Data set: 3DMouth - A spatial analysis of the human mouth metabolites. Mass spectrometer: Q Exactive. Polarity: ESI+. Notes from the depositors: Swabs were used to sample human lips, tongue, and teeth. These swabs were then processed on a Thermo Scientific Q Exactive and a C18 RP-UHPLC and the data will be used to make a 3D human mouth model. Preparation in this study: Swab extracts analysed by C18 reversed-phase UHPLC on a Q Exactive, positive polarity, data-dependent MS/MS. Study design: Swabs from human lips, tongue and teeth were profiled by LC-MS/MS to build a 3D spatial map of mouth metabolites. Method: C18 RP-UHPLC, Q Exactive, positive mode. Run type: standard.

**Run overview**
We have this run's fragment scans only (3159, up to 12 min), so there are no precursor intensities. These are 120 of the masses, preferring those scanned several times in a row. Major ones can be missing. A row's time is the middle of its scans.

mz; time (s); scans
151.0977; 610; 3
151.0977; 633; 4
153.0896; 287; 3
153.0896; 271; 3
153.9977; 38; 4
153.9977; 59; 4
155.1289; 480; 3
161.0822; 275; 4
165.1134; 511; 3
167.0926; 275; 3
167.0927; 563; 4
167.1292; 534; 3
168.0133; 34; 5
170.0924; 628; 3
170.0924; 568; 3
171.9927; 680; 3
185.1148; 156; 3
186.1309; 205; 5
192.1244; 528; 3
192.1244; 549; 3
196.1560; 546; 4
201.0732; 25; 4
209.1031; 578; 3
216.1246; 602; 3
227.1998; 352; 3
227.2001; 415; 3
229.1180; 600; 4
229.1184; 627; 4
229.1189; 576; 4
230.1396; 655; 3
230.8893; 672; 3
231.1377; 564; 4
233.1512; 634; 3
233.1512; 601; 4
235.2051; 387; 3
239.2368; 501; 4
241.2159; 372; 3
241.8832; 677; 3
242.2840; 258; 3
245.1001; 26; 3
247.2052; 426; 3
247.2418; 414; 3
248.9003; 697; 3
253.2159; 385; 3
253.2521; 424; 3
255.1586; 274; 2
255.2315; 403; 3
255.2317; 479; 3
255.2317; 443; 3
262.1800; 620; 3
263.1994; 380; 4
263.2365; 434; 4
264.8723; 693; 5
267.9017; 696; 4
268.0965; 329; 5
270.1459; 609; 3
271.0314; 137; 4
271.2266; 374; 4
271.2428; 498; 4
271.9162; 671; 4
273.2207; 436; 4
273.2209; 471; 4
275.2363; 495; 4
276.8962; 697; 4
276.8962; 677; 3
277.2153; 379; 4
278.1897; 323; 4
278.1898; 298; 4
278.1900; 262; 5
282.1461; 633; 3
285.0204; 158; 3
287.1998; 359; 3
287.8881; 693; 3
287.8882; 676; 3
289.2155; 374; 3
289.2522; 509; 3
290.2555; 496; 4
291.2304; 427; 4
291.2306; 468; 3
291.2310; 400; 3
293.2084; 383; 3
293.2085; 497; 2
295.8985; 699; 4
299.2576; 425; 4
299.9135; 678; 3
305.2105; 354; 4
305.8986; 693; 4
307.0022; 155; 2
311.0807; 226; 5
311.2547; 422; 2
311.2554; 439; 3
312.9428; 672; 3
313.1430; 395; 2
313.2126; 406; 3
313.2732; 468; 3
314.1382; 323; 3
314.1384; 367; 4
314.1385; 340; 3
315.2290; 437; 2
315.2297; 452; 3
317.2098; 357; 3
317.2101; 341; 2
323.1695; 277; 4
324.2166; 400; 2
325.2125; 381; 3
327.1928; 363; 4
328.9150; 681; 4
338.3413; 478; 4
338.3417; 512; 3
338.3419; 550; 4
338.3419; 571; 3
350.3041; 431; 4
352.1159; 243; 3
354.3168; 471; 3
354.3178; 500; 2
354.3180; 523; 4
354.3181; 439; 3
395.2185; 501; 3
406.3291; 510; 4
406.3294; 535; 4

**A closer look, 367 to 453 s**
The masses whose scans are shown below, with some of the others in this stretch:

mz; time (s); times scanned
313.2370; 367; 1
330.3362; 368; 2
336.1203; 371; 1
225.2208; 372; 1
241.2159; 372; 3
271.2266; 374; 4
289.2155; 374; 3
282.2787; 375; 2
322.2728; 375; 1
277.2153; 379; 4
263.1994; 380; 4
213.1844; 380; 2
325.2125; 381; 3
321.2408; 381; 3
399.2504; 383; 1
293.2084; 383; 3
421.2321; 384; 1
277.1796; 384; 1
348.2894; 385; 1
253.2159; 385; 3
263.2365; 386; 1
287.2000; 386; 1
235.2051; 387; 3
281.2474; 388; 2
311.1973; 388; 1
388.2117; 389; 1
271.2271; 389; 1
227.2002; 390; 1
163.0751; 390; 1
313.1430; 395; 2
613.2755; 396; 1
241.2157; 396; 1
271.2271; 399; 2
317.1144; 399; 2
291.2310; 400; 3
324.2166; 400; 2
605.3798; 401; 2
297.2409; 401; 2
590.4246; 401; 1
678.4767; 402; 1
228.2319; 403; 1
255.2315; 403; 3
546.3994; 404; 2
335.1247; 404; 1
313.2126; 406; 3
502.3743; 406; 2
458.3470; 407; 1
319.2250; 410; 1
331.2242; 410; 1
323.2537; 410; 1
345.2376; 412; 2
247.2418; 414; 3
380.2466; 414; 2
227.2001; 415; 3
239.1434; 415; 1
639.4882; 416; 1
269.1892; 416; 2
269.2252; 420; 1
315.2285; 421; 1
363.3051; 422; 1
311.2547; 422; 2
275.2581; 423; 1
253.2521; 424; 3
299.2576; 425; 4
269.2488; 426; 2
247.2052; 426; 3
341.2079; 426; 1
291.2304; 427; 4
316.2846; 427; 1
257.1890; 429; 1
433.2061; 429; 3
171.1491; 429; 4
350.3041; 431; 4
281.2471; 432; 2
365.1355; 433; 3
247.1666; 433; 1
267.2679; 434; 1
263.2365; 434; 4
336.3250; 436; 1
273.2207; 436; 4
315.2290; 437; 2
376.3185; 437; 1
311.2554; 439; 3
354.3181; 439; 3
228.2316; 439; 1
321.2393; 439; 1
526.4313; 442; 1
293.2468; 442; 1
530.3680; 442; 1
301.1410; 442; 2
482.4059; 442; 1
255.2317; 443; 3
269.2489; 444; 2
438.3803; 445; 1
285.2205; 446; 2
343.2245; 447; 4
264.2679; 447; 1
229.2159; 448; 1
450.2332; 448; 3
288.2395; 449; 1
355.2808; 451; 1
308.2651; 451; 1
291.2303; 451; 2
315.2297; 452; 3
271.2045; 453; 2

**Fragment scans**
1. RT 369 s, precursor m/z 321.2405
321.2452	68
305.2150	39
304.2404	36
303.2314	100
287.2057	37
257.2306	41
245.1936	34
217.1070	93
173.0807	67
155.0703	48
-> Best ion formula, uncertain: C20H33O3+. A better scan would help confirm this. Much of the strong signal is not assigned to this ion.

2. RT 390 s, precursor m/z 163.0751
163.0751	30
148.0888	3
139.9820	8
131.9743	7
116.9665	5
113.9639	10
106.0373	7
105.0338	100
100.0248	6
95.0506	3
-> Composition C10H11O2+; not identified further.
Peak assignments:
  105.0338 = C7H5O+ loss of C3H6O
  163.0751 = precursor
Structure candidates, most likely first:
  3-hydroxypropyl benzoate, O=C(OCCCO)c1ccccc1 as [M+H-H2O]+, p=0.05
  Benzoylacetone, CC(=O)CC(=O)c1ccccc1 as [M+H]+, p=0.05
  Allyl benzoate, C=CCOC(=O)c1ccccc1 as [M+H]+, p=0.04
  other, p=0.86

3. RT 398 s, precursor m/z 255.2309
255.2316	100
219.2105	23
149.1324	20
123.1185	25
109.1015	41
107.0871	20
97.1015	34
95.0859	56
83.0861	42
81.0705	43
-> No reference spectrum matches. Ranked ion formulas (unconfirmed): C16H31O2+ 0.72. Assuming C16H31O2+: assigned ions: 219.2105 C16H27+, 109.1015 C8H13+, 97.1015 C7H13+, 95.0859 C7H11+, 83.0861 C6H11+, 81.0705 C6H9+. Mass differences fit 2 H2O to 219.2105.

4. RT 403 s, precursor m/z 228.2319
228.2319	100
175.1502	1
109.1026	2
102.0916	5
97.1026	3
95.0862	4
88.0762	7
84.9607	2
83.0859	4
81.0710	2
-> Likely formula C14H29NO ([M+H]+, ion C14H30NO+).
Peak assignments:
  81.0710 = C6H9+
  83.0859 = C6H11+ loss of C8H19NO
  88.0762 = C4H10NO+ loss of C10H20
  95.0862 = C7H11+
  102.0916 = C5H12NO+ loss of C9H18
  109.1026 = C8H13+
  228.2319 = precursor
Structure candidates for C14H29NO [M+H]+, most likely first:
  Tetradecanamide, CCCCCCCCCCCCCC(N)=O, p=0.22
  other, p=0.78

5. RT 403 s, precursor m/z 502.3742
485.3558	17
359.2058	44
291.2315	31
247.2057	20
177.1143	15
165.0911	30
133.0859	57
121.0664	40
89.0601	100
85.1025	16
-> Composition C27H52NO7+; not identified further. Another ion of the same compound would help confirm this.
Peak assignments:
  85.1025 = C6H13+
  165.0911 = C10H13O2+
  247.2057 = C17H27O+
  359.2058 = C18H31O7+ loss of C9H21N

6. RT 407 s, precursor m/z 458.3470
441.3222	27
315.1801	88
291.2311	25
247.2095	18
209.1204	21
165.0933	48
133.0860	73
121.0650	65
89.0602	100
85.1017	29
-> Composition C25H48NO6+; not identified further. Class: Benzene and substituted derivatives.
Peak assignments:
  85.1017 = C6H13+
  121.0650 = C8H9O+
  209.1204 = C15H15N+•
  315.1801 = C16H27O6+ loss of C9H21N
  441.3222 = C25H45O6+ loss of NH3

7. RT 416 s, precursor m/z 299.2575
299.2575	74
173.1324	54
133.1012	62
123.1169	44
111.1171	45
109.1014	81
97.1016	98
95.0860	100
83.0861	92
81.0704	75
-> Composition C18H35O3+; not identified further.
Peak assignments:
  81.0704 = C6H9+
  83.0861 = C6H11+
  95.0860 = C7H11+
  97.1016 = C7H13+
  109.1014 = C8H13+ loss of C10H22O3
  111.1171 = C8H15+ loss of C10H20O3
  123.1169 = C9H15+ loss of C9H20O3
  133.1012 = C10H13+
  299.2575 = precursor

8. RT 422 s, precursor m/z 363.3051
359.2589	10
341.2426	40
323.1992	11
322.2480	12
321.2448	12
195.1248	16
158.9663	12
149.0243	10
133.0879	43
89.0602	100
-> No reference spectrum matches. No formula scored well. Fragments with one fitting formula: 89.0602 C4H9O2+. Commonly read as 89.0602 (polyethylene glycol unit), though other structures fit.

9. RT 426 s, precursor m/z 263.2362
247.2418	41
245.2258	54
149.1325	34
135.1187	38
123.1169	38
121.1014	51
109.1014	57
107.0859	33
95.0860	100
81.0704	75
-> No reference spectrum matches. Ranked ion formulas (unconfirmed): C18H31O+ 0.95. Assuming C18H31O+: fragments: 149.1325 C11H17+, 123.1169 C9H15+, 121.1014 C9H13+, 109.1014 C8H13+, 107.0859 C8H11+, 95.0860 C7H11+, 81.0704 C6H9+. Mass differences fit H2O to 245.2258.

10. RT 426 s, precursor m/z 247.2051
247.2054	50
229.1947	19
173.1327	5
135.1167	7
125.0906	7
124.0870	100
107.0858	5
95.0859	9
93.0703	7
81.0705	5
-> Composition C17H27O+; not identified further.

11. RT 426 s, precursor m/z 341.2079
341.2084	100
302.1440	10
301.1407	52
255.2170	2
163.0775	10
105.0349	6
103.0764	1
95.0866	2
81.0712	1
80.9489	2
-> Best ion formula, uncertain: C20H30NaO3+. Another ion of the same compound would help confirm this.

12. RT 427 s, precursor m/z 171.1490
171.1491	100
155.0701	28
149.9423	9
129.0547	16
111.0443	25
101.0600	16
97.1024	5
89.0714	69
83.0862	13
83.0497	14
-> Likely formula C9H18N2O ([M+H]+, ion C9H19N2O+).
Peak assignments:
  83.0497 = C5H7O+ loss of C4H12N2
  83.0862 = C6H11+ loss of C3H8N2O
  89.0714 = C3H9N2O+ loss of C6H10
  97.1024 = C7H13+ loss of C2H6N2O
  171.1491 = precursor

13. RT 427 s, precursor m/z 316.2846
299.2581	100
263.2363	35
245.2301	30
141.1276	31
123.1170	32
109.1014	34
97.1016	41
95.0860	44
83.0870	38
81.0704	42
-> Likely formula C18H34O3 ([M+NH4]+, ion C18H38NO3+).
Peak assignments:
  81.0704 = C6H9+
  95.0860 = C7H11+
  97.1016 = C7H13+
  109.1014 = C8H13+
  123.1170 = C9H15+
  141.1276 = C9H17O+ loss of C9H21NO2
  299.2581 = C18H35O3+ loss of NH3
Structure candidates for C18H34O3 [M+NH4]+, most likely first:
  FA 18:1+1O, CCCCCCCCC1OC1CCCCCCCC(=O)O, p=0.29
  10-Oxooctadecanoic acid, CCCCCCCCC(=O)CCCCCCCCC(=O)O, p=0.25
  9-Oxooctadecanoic acid, CCCCCCCCCC(=O)CCCCCCCC(=O)O, p=0.04
  other, p=0.42

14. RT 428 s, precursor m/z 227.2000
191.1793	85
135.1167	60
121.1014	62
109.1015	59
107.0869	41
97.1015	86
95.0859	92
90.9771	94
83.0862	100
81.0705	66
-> Likely formula C14H26O2 ([M+H]+, ion C14H27O2+).
Peak assignments:
  81.0705 = C6H9+ loss of C8H18O2
  83.0862 = C6H11+ loss of C8H16O2
  95.0859 = C7H11+ loss of C7H16O2
  97.1015 = C7H13+ loss of C7H14O2
  109.1015 = C8H13+ loss of C6H14O2
  121.1014 = C9H13+
  191.1793 = C14H23+ loss of 2 H2O
Structure candidates, most likely first:
  delta-Tetradecalactone, CCCCCCCCCC1CCCC(=O)O1 as [M+H]+, p=0.23
  gamma-Tetradecalactone, CCCCCCCCCCC1CCC(=O)O1 as [M+H]+, p=0.07
  hydroxytetradecanoate, CCCCCCCCCCCC(O)CC(=O)O as [M+H-H2O]+, p=0.06
  other, p=0.64

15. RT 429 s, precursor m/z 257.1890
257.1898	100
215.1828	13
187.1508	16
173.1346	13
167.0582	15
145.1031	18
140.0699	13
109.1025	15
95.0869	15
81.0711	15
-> Composition C18H25O+; not identified further. A better scan would help confirm this.

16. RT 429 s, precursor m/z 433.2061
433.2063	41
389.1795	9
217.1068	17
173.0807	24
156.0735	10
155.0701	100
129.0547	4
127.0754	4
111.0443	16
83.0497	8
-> [M+H]+ of C20H32O10; best candidate, uncertain: 1,4,7,14,17,20-hexaoxacyclohexacosane-8,13,21,26-tetrone, O=C1CCCCC(=O)OCCOCCOC(=O)CCCCC(=O)OCCOCCO1. Class: Carboxylic acids and derivatives.
Peak assignments:
  83.0497 = C5H7O+
  111.0443 = C6H7O2+
  127.0754 = C7H11O2+
  129.0547 = C6H9O3+
  155.0701 = C8H11O3+
  173.0807 = C8H13O4+
  217.1068 = C10H17O5+
  433.2063 = precursor
Structure candidates for C20H32O10 [M+H]+, most likely first:
  1,4,7,14,17,20-hexaoxacyclohexacosane-8,13,21,26-tetrone, O=C1CCCCC(=O)OCCOCCOC(=O)CCCCC(=O)OCCOCCO1, p=0.67
  other, p=0.33

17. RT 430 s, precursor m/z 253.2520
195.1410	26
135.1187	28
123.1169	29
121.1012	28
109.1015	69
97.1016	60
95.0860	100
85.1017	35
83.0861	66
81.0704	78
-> Composition C17H33O+; not identified further.
Peak assignments:
  81.0704 = C6H9+ loss of C11H24O
  83.0861 = C6H11+ loss of C11H22O
  85.1017 = C6H13+ loss of C11H20O
  95.0860 = C7H11+ loss of C10H22O
  97.1016 = C7H13+ loss of C10H20O
  109.1015 = C8H13+ loss of C9H20O
  121.1012 = C9H13+
  123.1169 = C9H15+ loss of C8H18O
Structure candidates, most likely first:
  Methyl hexadecanoate, CCCCCCCCCCCCCCCC(=O)OC as [M+H-H2O]+, p=0.06
  FA 17:0, CCCCCCCCCCCCCCCCC(=O)O as [M+H-H2O]+, p=0.06
  heptadec-10-en-2-one, CCCCCCC=CCCCCCCCC(C)=O as [M+H]+, p=0.05
  4-hydroxyheptadecan-6-one, CCCCCCCCCCCC(=O)CC(O)CCC as [M+H-H2O]+, p=0.04
  other, p=0.79

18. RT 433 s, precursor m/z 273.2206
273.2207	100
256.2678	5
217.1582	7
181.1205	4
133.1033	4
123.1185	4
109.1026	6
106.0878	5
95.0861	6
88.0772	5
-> Composition C19H29O+; not identified further.

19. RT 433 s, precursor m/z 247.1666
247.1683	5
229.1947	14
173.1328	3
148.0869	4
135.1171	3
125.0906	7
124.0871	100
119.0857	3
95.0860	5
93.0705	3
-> Composition C12H19N6+; not identified further.
Peak assignments:
  95.0860 = C7H11+ loss of C5H8N6
  124.0871 = C6H10N3+ loss of C6H9N3
  148.0869 = C8H10N3+ loss of C4H9N3
  247.1683 = precursor

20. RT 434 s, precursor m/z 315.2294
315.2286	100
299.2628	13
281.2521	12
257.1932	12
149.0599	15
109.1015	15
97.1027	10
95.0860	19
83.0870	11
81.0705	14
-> Composition C19H32NaO2+; not identified further. Another ion of the same compound would help confirm this.

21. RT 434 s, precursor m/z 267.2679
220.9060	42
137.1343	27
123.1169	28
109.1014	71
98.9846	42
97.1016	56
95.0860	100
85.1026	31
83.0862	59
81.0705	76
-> Composition C18H35O+; not identified further.
Peak assignments:
  81.0705 = C6H9+ loss of C12H26O
  83.0862 = C6H11+ loss of C12H24O
  95.0860 = C7H11+ loss of C11H24O
  97.1016 = C7H13+ loss of C11H22O
  109.1014 = C8H13+ loss of C10H22O
  123.1169 = C9H15+ loss of C9H20O

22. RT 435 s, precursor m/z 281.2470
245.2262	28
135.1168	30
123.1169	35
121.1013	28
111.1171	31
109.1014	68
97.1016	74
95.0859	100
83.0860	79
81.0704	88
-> Composition C18H33O2+; not identified further.
Peak assignments:
  81.0704 = C6H9+
  83.0860 = C6H11+ loss of C12H22O2
  95.0859 = C7H11+ loss of C11H22O2
  97.1016 = C7H13+ loss of C11H20O2
  109.1014 = C8H13+ loss of C10H20O2
  111.1171 = C8H15+ loss of C10H18O2
  121.1013 = C9H13+ loss of C9H20O2
  123.1169 = C9H15+ loss of C9H18O2
  135.1168 = C10H15+ loss of C8H18O2
  245.2262 = C18H29+ loss of 2 H2O

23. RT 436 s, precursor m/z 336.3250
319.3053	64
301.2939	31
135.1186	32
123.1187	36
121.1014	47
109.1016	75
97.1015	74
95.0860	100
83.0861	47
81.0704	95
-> Composition C22H42NO+; not identified further.
Peak assignments:
  81.0704 = C6H9+
  83.0861 = C6H11+
  95.0860 = C7H11+
  97.1015 = C7H13+
  109.1016 = C8H13+
  121.1014 = C9H13+

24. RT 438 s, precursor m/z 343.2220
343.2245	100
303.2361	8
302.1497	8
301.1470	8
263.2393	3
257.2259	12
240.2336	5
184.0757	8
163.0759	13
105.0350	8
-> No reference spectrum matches. No formula scored well.

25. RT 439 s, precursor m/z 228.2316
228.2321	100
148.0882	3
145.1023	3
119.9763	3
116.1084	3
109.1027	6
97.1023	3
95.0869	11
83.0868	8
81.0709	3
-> Best ion formula, uncertain: C14H30NO+.

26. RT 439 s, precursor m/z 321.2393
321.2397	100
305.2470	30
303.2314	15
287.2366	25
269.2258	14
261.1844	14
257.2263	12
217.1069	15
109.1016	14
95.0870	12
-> Best ion formula, uncertain: C18H34NaO3+. A better scan would help confirm this.

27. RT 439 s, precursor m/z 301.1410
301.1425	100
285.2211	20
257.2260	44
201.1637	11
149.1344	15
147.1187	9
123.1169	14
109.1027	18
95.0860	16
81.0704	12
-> Composition C16H22NaO4+; not identified further. Another ion of the same compound would help confirm this.

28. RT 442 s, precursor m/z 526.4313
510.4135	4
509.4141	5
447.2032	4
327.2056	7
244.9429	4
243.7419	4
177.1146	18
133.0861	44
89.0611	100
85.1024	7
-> Composition C27H60NO8+; not identified further. A better scan would help confirm this.

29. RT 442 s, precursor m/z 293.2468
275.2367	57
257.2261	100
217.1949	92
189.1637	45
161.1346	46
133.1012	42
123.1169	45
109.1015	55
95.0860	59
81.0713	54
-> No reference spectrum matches. Ranked ion formulas (unconfirmed): C19H33O2+ 0.93. Assuming C19H33O2+: peaks explained: 275.2367 C19H31O+, 257.2261 C19H29+, 217.1949 C16H25+, 189.1637 C14H21+, 133.1012 C10H13+, 123.1169 C9H15+, 109.1015 C8H13+, 95.0860 C7H11+. Mass differences fit H2O to 275.2367, 2 H2O to 257.2261.

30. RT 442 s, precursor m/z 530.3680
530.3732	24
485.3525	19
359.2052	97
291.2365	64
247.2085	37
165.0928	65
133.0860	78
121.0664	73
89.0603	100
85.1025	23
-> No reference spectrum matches. No formula scored well. Fragments with one fitting formula: 89.0603 C4H9O2+. Commonly read as 89.0603 (polyethylene glycol unit), though other structures fit.

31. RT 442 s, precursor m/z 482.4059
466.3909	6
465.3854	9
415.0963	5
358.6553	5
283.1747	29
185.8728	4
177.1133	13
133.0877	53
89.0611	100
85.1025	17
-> Composition C25H56NO7+; not identified further. A better scan would help confirm this.

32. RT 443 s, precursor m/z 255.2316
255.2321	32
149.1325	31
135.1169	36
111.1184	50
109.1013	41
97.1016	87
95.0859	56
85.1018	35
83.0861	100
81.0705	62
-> Composition C16H31O2+; not identified further.
Peak assignments:
  81.0705 = C6H9+ loss of C10H22O2
  83.0861 = C6H11+ loss of C10H20O2
  85.1018 = C6H13+ loss of C10H18O2
  95.0859 = C7H11+ loss of C9H20O2
  97.1016 = C7H13+ loss of C9H18O2
  109.1013 = C8H13+ loss of C8H18O2
  135.1169 = C10H15+
  255.2321 = precursor

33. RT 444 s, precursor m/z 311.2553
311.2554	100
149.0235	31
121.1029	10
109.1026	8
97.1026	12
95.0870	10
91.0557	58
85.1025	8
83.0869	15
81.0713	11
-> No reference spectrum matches. No formula scored well.

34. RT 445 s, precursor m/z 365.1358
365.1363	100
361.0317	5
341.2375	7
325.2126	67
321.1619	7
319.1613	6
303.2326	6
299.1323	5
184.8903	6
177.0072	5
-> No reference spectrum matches. No formula scored well.

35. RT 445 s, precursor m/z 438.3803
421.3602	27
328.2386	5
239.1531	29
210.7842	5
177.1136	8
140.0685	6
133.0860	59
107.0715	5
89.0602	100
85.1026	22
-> Likely formula C23H48O6 ([M+NH4]+, ion C23H52NO6+). A better scan would help confirm this.
Peak assignments:
  107.0715 = C4H11O3+
Structure candidates for C23H48O6 [M+NH4]+, most likely first:
  2-[2-[2-[2-(2-tridecoxyethoxy)ethoxy]ethoxy]ethoxy]ethanol, CCCCCCCCCCCCCOCCOCCOCCOCCOCCO, p=0.10
  CCCCCCCCCCCC(C)OCCOCCOCCOCCOCCO (in silico), p=0.06
  CCCCCCCC(CCCCC)OCCOCCOCCOCCOCCO, p=0.03
  other, p=0.81

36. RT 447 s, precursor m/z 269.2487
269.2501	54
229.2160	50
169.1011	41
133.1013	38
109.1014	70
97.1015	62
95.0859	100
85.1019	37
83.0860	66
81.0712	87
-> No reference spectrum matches. No formula scored well. Fragments with one fitting formula: 109.1014 C8H13+, 97.1015 C7H13+, 95.0859 C7H11+, 85.1019 C6H13+, 83.0860 C6H11+.

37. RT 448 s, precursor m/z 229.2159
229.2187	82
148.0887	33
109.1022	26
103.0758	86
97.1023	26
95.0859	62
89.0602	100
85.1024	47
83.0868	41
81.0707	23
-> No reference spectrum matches. Ranked ion formulas (unconfirmed): C14H29O2+ 0.66. If right, neutral C14H28O2, [M+H]+. Assuming C14H29O2+: fragment formulas: 109.1022 C8H13+, 103.0758 C5H11O2+, 97.1023 C7H13+, 95.0859 C7H11+, 85.1024 C6H13+, 83.0868 C6H11+, 81.0707 C6H9+.

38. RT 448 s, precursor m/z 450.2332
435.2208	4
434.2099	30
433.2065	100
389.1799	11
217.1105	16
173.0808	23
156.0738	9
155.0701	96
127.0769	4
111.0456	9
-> Likely 1,4,7,14,17,20-hexaoxacyclohexacosane-8,13,21,26-tetrone, O=C1CCCCC(=O)OCCOCCOC(=O)CCCCC(=O)OCCOCCO1 (C20H32O10, [M+NH4]+).
Peak assignments:
  155.0701 = C8H11O3+
  173.0808 = C8H13O4+
  217.1105 = C13H15NO2+•
  389.1799 = C18H29O9+ loss of C2H7NO
  433.2065 = C20H33O10+ loss of NH3
Structure candidates for C20H32O10 [M+NH4]+, most likely first:
  1,4,7,14,17,20-hexaoxacyclohexacosane-8,13,21,26-tetrone, O=C1CCCCC(=O)OCCOCCOC(=O)CCCCC(=O)OCCOCCO1, p=0.74
  other, p=0.26

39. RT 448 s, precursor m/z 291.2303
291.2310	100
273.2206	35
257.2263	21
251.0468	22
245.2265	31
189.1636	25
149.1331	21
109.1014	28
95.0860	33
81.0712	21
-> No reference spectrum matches. No formula scored well. Mass differences fit H2O to 273.2206, CH2O2 to 245.2265. Fragments with one fitting formula: 109.1014 C8H13+, 95.0860 C7H11+.

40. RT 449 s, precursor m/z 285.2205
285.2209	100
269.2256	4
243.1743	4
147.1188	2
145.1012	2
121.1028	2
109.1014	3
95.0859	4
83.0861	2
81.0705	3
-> Composition C20H29O+; not identified further.

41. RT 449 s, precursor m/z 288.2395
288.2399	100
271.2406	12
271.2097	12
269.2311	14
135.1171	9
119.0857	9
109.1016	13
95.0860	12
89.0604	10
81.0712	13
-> Best ion formula, uncertain: C20H31O+. The selected precursor is its M+1 isotope peak.

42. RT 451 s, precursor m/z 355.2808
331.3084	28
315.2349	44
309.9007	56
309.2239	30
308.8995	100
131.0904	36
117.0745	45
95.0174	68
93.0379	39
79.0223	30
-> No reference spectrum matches. No formula scored well.

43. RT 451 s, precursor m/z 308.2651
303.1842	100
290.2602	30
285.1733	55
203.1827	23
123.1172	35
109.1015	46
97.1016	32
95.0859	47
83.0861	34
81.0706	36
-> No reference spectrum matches. No formula scored well. Fragments with one fitting formula: 97.1016 C7H13+, 95.0859 C7H11+, 83.0861 C6H11+, 81.0706 C6H9+.

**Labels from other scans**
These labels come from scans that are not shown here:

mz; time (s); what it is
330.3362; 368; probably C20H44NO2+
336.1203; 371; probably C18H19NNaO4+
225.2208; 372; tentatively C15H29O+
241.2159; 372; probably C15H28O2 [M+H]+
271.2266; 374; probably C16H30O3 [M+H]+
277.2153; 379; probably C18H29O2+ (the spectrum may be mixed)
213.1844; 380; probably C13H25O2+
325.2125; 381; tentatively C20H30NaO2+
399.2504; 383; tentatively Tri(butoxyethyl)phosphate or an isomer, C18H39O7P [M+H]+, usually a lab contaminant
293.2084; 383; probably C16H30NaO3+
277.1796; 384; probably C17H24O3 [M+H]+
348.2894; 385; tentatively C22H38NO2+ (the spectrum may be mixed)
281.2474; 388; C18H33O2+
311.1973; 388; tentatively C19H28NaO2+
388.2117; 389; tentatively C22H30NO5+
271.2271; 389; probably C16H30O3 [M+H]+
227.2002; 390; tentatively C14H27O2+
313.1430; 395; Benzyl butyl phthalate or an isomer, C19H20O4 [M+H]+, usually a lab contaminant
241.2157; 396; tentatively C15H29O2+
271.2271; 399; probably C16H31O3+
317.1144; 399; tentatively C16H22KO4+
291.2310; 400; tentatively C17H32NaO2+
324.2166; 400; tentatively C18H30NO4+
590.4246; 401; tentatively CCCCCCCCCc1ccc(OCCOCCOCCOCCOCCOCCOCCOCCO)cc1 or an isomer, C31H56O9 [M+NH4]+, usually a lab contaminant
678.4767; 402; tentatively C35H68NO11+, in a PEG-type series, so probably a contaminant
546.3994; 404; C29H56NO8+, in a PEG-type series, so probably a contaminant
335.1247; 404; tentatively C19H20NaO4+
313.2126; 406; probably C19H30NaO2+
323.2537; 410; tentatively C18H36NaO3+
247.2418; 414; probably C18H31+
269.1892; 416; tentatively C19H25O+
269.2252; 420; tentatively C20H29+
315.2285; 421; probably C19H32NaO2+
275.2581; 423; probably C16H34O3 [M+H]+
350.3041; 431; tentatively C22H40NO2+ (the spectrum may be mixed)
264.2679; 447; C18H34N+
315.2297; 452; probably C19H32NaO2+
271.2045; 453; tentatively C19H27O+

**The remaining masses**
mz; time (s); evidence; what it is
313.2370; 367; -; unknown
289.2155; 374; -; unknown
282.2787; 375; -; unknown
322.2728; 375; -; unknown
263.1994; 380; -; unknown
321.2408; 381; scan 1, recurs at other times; tentatively C20H33O3+ (the spectrum may be mixed) (perhaps background, or a peak's tail)
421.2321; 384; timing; probably [M+Na]+ of the molecule that gives 399.2504 (tentatively Tri(butoxyethyl)phosphate or an isomer), usually a lab contaminant
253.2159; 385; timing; probably [M+H-H2O]+ of the molecule that gives 271.2271 (C16H30O3)
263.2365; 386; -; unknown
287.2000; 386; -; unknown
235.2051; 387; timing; probably [M+H-2H2O]+ of the molecule that gives 271.2271 (C16H30O3)
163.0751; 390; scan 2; C10H11O2+
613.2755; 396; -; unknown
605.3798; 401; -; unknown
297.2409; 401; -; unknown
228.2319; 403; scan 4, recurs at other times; probably C14H29NO [M+H]+ (perhaps background, or a peak's tail)
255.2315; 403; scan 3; unknown
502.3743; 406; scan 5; probably C27H52NO7+, in a PEG-type series, so probably a contaminant
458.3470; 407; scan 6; C25H48NO6+, in a PEG-type series, so probably a contaminant
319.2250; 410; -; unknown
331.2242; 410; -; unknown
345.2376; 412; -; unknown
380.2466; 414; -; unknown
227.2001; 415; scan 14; probably C14H26O2 [M+H]+
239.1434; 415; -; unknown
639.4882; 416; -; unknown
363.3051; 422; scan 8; unknown
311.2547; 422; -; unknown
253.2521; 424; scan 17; C17H33O+
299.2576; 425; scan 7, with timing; probably [M+H]+ of the molecule that gives 316.2846 (C18H34O3)
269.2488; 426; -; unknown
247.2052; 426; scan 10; probably C17H27O+
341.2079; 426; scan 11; tentatively C20H30NaO3+
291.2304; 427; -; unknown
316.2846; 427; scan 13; probably C18H34O3 [M+NH4]+
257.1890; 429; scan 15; probably C18H25O+
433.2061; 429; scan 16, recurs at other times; tentatively 1,4,7,14,17,20-hexaoxacyclohexacosane-8,13,21,26-tetrone, C20H32O10 [M+H]+, usually a lab contaminant (perhaps background, or a peak's tail)
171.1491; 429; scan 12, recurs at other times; probably C9H18N2O [M+H]+ (perhaps background, or a peak's tail)
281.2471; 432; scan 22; C18H33O2+
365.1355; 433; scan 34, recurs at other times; unknown (perhaps background, or a peak's tail)
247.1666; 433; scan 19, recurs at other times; C12H19N6+ (perhaps background, or a peak's tail)
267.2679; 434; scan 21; C18H35O+
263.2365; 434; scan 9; unknown
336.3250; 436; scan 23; C22H42NO+
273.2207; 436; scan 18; probably C19H29O+
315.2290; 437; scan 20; probably C19H32NaO2+
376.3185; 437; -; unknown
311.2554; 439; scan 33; unknown
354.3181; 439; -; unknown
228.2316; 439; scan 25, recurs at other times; tentatively C14H30NO+ (perhaps background, or a peak's tail)
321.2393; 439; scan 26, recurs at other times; tentatively C18H34NaO3+ (perhaps background, or a peak's tail)
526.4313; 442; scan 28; probably C27H60NO8+
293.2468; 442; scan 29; unknown
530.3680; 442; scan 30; unknown
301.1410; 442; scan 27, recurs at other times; probably C16H22NaO4+ (perhaps background, or a peak's tail)
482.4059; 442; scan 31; probably C25H56NO7+
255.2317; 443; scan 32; C16H31O2+
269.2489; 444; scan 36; unknown
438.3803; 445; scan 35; probably C23H48O6 [M+NH4]+
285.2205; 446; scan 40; probably C20H29O+
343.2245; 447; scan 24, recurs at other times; unknown (perhaps background, or a peak's tail)
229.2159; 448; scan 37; unknown
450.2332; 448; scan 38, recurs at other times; likely 1,4,7,14,17,20-hexaoxacyclohexacosane-8,13,21,26-tetrone, C20H32O10 [M+NH4]+, usually a lab contaminant (perhaps background, or a peak's tail)
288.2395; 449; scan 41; perhaps an isotope peak of C20H31O+
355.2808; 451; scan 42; unknown
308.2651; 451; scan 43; unknown
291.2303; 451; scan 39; unknown

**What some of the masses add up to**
- At 383 s, 2 masses probably come from one molecule, tentatively Tri(butoxyethyl)phosphate or an isomer (C18H39O7P), usually a lab contaminant: 399.2504 [M+H]+ and 421.2321 [M+Na]+.
- At 389 s, 3 masses probably come from one molecule, C16H30O3: 271.2271 [M+H]+, 253.2159 [M+H-H2O]+ and 235.2051 [M+H-2H2O]+.
- At 427 s, 2 masses probably come from one molecule, C18H34O3: 316.2846 [M+NH4]+ and 299.2576 [M+H]+.